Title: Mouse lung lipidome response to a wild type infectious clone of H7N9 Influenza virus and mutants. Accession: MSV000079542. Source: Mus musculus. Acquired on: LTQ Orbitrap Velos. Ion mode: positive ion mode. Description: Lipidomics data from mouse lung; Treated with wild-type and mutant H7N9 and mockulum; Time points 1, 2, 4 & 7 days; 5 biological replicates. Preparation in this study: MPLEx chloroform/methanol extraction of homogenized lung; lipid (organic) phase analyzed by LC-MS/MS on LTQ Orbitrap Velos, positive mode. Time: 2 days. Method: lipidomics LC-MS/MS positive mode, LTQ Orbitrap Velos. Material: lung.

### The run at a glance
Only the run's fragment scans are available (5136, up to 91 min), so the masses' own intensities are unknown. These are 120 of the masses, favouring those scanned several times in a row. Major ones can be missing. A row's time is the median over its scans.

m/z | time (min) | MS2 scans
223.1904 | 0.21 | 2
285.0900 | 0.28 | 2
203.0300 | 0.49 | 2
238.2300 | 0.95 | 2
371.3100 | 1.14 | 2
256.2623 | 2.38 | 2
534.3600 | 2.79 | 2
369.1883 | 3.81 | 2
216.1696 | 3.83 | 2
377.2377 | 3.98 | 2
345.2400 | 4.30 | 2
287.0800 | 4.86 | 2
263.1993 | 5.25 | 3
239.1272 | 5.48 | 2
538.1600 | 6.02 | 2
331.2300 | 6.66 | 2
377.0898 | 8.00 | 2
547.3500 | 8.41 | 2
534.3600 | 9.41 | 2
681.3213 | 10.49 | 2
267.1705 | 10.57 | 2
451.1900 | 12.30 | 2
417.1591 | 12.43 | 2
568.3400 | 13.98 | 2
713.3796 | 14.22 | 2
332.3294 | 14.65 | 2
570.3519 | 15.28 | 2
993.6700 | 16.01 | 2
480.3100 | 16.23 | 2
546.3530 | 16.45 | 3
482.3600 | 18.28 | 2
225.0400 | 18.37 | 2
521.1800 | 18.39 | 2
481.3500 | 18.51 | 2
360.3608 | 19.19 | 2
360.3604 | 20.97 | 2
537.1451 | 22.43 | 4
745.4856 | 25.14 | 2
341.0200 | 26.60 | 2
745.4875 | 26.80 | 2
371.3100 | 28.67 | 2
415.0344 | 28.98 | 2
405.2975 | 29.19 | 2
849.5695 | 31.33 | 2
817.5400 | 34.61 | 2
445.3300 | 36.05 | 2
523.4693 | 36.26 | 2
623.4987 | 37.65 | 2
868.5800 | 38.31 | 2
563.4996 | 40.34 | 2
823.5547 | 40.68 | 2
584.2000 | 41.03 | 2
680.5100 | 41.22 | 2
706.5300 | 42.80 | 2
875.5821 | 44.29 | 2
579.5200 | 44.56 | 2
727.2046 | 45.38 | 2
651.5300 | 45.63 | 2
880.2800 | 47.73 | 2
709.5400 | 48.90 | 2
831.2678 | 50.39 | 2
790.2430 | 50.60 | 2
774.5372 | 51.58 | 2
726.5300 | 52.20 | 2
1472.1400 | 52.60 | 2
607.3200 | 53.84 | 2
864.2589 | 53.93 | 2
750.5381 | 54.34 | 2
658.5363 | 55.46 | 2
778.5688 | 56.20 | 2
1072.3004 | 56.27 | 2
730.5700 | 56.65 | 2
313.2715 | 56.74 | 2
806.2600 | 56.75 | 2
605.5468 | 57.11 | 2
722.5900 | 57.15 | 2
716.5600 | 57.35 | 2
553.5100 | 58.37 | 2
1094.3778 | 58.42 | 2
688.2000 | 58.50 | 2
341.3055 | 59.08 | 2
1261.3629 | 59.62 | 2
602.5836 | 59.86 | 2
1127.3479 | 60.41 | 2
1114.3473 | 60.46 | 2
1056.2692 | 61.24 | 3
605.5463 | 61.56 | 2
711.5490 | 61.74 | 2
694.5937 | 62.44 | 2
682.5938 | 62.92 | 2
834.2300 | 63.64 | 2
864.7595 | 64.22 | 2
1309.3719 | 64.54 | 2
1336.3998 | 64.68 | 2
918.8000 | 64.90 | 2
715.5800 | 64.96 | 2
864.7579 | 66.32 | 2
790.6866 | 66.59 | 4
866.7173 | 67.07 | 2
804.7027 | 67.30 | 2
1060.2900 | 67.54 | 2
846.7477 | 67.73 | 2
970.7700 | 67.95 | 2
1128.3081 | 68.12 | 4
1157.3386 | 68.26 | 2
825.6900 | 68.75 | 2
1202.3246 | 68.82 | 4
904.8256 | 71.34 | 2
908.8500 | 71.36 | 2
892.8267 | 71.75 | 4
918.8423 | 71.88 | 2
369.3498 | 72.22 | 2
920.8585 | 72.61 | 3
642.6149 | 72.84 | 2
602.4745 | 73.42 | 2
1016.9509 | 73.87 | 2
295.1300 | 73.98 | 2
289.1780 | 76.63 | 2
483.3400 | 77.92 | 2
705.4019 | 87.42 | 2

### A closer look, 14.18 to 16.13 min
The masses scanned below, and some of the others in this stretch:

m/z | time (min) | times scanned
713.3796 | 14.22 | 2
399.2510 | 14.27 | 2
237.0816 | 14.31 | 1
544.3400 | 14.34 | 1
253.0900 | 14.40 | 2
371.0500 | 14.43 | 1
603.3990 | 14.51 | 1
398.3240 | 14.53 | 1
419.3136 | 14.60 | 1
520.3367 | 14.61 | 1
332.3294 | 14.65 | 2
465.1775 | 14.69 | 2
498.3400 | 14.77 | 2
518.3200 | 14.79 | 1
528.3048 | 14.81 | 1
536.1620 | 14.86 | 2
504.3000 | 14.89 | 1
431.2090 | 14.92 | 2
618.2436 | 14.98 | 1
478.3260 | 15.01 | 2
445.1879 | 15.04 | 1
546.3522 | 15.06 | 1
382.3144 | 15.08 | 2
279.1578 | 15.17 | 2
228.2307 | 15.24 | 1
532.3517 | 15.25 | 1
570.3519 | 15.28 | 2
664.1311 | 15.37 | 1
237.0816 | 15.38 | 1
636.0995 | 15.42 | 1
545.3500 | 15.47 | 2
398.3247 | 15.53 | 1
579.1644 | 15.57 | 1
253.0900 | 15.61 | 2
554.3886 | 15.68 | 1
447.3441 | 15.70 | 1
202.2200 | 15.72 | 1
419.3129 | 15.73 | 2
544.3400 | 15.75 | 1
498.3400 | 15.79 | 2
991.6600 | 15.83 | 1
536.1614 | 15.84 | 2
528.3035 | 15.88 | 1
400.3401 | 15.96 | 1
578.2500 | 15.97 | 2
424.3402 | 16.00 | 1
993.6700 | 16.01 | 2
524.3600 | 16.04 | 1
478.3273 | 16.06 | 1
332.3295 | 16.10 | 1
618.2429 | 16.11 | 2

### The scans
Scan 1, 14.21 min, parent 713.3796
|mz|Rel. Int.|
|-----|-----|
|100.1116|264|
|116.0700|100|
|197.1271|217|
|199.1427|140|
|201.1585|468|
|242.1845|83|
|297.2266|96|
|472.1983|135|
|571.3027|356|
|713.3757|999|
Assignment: Fragments with one fitting formula: 116.0700 C5H10NO2+, 100.1116 C6H14N+.

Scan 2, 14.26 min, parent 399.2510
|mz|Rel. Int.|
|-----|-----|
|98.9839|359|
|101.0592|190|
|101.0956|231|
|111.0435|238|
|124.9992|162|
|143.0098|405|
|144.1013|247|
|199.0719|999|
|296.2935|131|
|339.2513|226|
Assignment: Fragments with one fitting formula: 144.1013 C7H14NO2+, 111.0435 C6H7O2+, 101.0956 C6H13O+, 101.0592 C5H9O2+.

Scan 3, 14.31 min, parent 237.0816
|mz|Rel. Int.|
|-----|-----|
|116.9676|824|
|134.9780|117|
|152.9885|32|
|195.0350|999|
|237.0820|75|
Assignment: Reads as inorganic or metal-containing ion.

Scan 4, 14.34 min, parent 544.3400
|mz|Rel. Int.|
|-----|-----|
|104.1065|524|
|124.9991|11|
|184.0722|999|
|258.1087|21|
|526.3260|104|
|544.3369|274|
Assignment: Tentative formulas, best first: C25H55NO7PS+, score 0.85. If right, neutral C25H54NO7PS, [M+H]+. Under C25H55NO7PS+: peaks explained: 184.0722 C5H15NO4P+, 104.1065 C5H14NO+.

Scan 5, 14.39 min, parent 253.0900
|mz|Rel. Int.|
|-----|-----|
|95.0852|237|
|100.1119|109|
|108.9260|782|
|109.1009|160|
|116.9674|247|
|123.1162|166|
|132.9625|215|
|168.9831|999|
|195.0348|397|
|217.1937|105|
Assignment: Fragments with one fitting formula: 123.1162 C9H15+, 109.1009 C8H13+, 95.0852 C7H11+.

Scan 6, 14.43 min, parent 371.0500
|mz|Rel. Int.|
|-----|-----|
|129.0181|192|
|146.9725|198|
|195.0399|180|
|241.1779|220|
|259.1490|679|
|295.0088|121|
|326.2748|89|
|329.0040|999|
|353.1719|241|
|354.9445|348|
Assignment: Losses from the precursor: C3H6 to 329.0040. Fragments with one fitting formula: 129.0181 C5H5O4+.

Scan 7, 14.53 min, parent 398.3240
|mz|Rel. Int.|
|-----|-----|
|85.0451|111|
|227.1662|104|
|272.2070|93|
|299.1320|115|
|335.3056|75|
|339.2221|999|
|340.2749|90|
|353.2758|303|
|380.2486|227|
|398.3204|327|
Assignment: Tentative composition C23H44NO4+. A better scan would help confirm this. Much of the strong signal is not assigned to this ion.

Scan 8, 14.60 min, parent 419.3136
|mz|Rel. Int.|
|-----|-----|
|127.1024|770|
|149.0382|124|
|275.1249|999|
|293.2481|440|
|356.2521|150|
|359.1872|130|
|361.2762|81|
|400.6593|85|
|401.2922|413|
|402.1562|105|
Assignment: Tentative composition C26H43O4+. A better scan would help confirm this. Much of the strong signal is not assigned to this ion.

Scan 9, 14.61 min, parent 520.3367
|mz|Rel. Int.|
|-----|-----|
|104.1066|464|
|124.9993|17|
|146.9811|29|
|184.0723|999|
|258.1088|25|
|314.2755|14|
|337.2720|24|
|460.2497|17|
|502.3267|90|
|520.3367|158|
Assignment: C26H51NO7P+; most likely C26H50NO7P as [M+H]+. No structure assigned.
Assigned peaks:
104.1066 C5H14NO+
184.0723 C5H15NO4P+
502.3267 C26H49NO6P+ (loss of H2O)
520.3367 C26H51NO7P+ precursor

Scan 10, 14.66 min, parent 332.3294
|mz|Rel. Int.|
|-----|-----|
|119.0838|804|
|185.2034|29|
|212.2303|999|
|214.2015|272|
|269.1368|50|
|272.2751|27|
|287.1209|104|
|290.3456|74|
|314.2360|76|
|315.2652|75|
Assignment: Tentative composition C23H42N+. Much of the strong signal is not assigned to this ion.

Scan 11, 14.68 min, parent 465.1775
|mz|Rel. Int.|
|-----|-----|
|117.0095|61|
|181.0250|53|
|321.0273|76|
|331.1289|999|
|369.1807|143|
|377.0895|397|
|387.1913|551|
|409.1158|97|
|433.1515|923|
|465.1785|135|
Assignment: Losses from the precursor: CH4O to 433.1515. Tentative formulas, best first: C20H35O8P2+, score 0.66. If right, neutral C20H34O8P2, [M+H]+. Under C20H35O8P2+: fragments: 433.1515 C19H31O7P2+, 409.1158 C16H27O8P2+, 377.0895 C15H23O7P2+, 369.1807 C19H30O5P+, 321.0273 C11H15O7P2+, 181.0250 C5H10O5P+.

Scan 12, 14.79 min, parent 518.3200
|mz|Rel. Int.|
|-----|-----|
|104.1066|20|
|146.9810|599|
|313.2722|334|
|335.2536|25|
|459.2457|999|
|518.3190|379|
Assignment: C24H50NNaO7P+; most likely C24H50NO7P as [M+Na]+. No structure assigned.
Assigned peaks:
146.9810 C2H5NaO4P+
313.2722 C19H37O3+
459.2457 C21H41NaO7P+ (loss of C3H9N)
518.3190 C24H50NNaO7P+ precursor

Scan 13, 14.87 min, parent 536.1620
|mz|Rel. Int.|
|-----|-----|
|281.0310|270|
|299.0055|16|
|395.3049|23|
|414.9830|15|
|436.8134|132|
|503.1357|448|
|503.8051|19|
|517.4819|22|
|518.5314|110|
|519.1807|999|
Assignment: Reads as siloxane background ion. A better scan would help confirm this.

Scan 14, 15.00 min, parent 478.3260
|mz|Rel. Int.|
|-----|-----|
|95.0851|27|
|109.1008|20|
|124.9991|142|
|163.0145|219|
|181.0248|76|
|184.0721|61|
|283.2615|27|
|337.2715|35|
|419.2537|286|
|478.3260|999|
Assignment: Probably LPC O-16:2, C24H48NO6P, as [M+H]+.
Assigned peaks:
95.0851 C7H11+
109.1008 C8H13+
124.9991 C2H6O4P+
163.0145 C5H8O4P+
181.0248 C5H10O5P+
184.0721 C5H15NO4P+
283.2615 C18H35O2+
337.2715 C21H37O3+
419.2537 C21H40O6P+ (loss of C3H9N)
478.3260 C24H49NO6P+ precursor

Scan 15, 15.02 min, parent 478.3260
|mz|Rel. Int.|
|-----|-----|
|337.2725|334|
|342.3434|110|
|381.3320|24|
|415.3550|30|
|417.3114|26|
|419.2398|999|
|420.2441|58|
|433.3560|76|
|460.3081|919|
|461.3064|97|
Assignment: Ion formula C24H49NO6P+; adduct and structure open. A better scan would help confirm this.

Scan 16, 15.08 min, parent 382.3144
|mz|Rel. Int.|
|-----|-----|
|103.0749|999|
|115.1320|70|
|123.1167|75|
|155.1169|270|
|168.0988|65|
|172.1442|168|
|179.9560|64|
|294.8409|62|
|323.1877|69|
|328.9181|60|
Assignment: Fragments with one fitting formula: 123.1167 C9H15+, 103.0749 C5H11O2+.

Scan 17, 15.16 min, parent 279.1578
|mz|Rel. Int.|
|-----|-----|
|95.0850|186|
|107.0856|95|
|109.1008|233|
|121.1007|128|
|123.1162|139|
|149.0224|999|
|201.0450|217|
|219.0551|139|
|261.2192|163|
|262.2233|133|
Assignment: C16H23O4+; most likely C16H22O4 as [M+H]+. No structure assigned.
Assigned peaks:
95.0850 C7H11+
107.0856 C8H11+
109.1008 C8H13+
121.1007 C9H13+
123.1162 C9H15+
149.0224 C8H5O3+

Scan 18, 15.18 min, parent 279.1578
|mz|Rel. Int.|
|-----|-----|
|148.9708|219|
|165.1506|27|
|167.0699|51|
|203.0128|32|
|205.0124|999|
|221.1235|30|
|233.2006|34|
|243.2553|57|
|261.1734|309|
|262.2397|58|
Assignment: Ion formula C16H23O4+; adduct and structure open. A better scan would help confirm this. Much of the strong signal is not assigned to this ion.

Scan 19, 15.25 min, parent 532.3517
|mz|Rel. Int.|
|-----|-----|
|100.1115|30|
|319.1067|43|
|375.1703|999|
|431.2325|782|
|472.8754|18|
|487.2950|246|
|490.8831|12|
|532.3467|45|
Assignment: Losses from the precursor: C2H7N to 487.2950. Tentative formulas, best first: C31H51NO4P+, score 0.36.

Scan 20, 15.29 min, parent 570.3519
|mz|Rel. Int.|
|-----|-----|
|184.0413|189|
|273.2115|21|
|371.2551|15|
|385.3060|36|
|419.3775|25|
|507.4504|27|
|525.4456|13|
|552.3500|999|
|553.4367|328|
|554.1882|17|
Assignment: Ion formula C30H53NO7P+; adduct and structure open. A better scan would help confirm this.

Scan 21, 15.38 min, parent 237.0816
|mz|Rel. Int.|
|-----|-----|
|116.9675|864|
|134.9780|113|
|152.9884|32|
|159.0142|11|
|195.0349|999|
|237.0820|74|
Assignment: Reads as inorganic or metal-containing ion.

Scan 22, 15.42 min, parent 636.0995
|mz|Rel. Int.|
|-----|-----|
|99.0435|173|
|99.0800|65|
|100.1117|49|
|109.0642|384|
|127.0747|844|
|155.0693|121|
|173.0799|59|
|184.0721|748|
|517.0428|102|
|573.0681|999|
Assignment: Tentative formulas, best first: C23H26NO20+, score 0.57. Under C23H26NO20+: assigned ions: 573.0681 C22H21O18+, 517.0428 C19H17O17+, 173.0799 C8H13O4+, 155.0693 C8H11O3+, 127.0747 C7H11O2+, 109.0642 C7H9O+, 100.1117 C6H14N+, 99.0800 C6H11O+, 99.0435 C5H7O2+.

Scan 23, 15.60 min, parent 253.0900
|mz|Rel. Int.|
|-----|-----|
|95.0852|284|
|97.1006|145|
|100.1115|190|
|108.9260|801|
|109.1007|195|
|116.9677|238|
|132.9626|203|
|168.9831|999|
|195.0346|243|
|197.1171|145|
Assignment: Fragments with one fitting formula: 109.1007 C8H13+, 97.1006 C7H13+, 95.0852 C7H11+.

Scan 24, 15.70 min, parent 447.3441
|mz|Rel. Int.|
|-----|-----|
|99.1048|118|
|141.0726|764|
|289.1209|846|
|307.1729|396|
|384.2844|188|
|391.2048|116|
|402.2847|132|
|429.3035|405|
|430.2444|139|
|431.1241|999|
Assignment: Tentative composition C28H47O4+. Much of the strong signal is not assigned to this ion.

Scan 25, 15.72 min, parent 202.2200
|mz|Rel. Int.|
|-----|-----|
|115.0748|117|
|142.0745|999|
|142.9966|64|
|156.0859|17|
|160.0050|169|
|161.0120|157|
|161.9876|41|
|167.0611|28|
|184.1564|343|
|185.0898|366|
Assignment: No confident match or formula.

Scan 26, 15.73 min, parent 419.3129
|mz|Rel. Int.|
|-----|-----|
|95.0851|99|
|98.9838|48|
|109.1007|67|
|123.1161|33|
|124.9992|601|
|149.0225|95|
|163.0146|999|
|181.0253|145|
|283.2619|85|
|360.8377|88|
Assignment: Tentative composition C26H43O4+. This spectrum alone may not be enough to confirm it. Much of the strong signal is not assigned to this ion.

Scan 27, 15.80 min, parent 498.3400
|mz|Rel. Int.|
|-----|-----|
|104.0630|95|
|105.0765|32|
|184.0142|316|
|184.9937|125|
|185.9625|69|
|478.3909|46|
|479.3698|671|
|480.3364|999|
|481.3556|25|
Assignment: Tentative composition C27H48NO7+. A better scan would help confirm this.

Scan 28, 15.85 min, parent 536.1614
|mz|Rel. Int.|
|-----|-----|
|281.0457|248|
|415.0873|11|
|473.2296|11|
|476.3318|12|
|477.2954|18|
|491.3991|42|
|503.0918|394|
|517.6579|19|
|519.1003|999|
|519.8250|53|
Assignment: Reads as siloxane background ion. A better scan would help confirm this.

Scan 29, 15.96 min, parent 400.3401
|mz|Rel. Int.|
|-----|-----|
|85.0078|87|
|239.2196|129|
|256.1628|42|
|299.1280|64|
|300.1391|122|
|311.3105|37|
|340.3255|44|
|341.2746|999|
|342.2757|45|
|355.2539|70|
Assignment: Tentative composition C23H46NO4+. Much of the strong signal is not assigned to this ion.

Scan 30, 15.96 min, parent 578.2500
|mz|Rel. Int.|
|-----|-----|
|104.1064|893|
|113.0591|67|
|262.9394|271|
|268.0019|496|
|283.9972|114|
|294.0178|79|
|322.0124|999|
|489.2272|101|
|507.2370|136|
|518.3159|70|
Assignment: Fragments with one fitting formula: 113.0591 C6H9O2+, 104.1064 C5H14NO+. Commonly read as 104.1064 (choline), though other structures fit.

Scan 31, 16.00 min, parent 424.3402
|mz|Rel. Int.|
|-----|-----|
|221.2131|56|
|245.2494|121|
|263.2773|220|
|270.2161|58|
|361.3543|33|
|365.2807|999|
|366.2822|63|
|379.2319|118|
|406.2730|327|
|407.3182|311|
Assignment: Tentative composition C25H46NO4+. A better scan would help confirm this. Much of the strong signal is not assigned to this ion.

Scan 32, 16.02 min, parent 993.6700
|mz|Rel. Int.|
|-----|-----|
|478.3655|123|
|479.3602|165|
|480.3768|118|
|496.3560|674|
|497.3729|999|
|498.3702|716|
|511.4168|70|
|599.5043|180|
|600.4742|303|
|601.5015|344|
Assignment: Tentative composition C48H101N2O14P2+. What was isolated is the M+2 isotope of that ion.

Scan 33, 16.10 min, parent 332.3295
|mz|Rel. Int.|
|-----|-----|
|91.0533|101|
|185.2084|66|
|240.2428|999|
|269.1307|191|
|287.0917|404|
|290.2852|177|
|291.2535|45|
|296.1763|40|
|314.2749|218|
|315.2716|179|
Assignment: Ion formula C23H42N+; adduct and structure open. A better scan would help confirm this.

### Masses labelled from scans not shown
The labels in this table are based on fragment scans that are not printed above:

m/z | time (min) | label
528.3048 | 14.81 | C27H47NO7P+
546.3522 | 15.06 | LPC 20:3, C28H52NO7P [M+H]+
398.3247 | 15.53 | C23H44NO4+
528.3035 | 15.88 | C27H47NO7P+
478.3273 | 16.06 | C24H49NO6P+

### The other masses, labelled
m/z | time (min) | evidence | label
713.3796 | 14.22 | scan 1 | unlabelled
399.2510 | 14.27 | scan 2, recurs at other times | unlabelled (perhaps background, or a peak's tail)
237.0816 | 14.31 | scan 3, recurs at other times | probably an inorganic or metal-containing ion (perhaps background, or a peak's tail)
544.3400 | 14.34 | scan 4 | unlabelled
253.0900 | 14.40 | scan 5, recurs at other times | unlabelled (perhaps background, or a peak's tail)
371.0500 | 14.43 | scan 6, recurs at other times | unlabelled (perhaps background, or a peak's tail)
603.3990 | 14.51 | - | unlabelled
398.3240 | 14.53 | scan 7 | tentatively C23H44NO4+ (the spectrum may be mixed)
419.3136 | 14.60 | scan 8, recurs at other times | tentatively C26H43O4+ (the spectrum may be mixed) (perhaps background, or a peak's tail)
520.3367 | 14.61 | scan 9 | probably C26H50NO7P [M+H]+
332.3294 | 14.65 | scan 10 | tentatively C23H42N+ (the spectrum may be mixed)
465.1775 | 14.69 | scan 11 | unlabelled
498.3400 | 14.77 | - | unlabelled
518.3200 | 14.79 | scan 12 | probably C24H50NO7P [M+Na]+
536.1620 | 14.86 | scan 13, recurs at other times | probably a siloxane background ion (perhaps background, or a peak's tail)
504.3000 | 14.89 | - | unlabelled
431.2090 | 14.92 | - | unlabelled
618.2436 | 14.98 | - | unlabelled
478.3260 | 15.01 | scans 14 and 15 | likely LPC O-16:2, C24H48NO6P [M+H]+
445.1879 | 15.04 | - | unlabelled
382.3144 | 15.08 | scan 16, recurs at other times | unlabelled (perhaps background, or a peak's tail)
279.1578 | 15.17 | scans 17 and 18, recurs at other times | probably C16H22O4 [M+H]+ (perhaps background, or a peak's tail)
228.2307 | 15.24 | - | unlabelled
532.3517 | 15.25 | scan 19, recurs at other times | unlabelled (perhaps background, or a peak's tail)
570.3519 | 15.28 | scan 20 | probably C30H53NO7P+
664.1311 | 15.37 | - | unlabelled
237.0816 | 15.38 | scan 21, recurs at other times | probably an inorganic or metal-containing ion (perhaps background, or a peak's tail)
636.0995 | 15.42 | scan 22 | unlabelled
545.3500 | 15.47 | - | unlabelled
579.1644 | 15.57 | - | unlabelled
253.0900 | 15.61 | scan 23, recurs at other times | unlabelled (perhaps background, or a peak's tail)
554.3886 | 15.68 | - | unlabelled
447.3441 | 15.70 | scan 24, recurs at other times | tentatively C28H47O4+ (the spectrum may be mixed) (perhaps background, or a peak's tail)
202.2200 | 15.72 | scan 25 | unlabelled
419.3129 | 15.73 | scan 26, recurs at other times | tentatively C26H43O4+ (the spectrum may be mixed) (perhaps background, or a peak's tail)
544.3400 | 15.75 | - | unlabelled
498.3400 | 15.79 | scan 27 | tentatively C27H48NO7+
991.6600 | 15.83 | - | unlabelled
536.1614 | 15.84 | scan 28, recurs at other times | probably a siloxane background ion (perhaps background, or a peak's tail)
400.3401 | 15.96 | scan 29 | tentatively C23H46NO4+ (the spectrum may be mixed)
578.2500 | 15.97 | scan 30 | unlabelled
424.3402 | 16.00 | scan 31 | tentatively C25H46NO4+ (the spectrum may be mixed)
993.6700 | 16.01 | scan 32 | perhaps an isotope peak of C48H101N2O14P2+
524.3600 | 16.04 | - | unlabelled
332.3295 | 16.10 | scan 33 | probably C23H42N+
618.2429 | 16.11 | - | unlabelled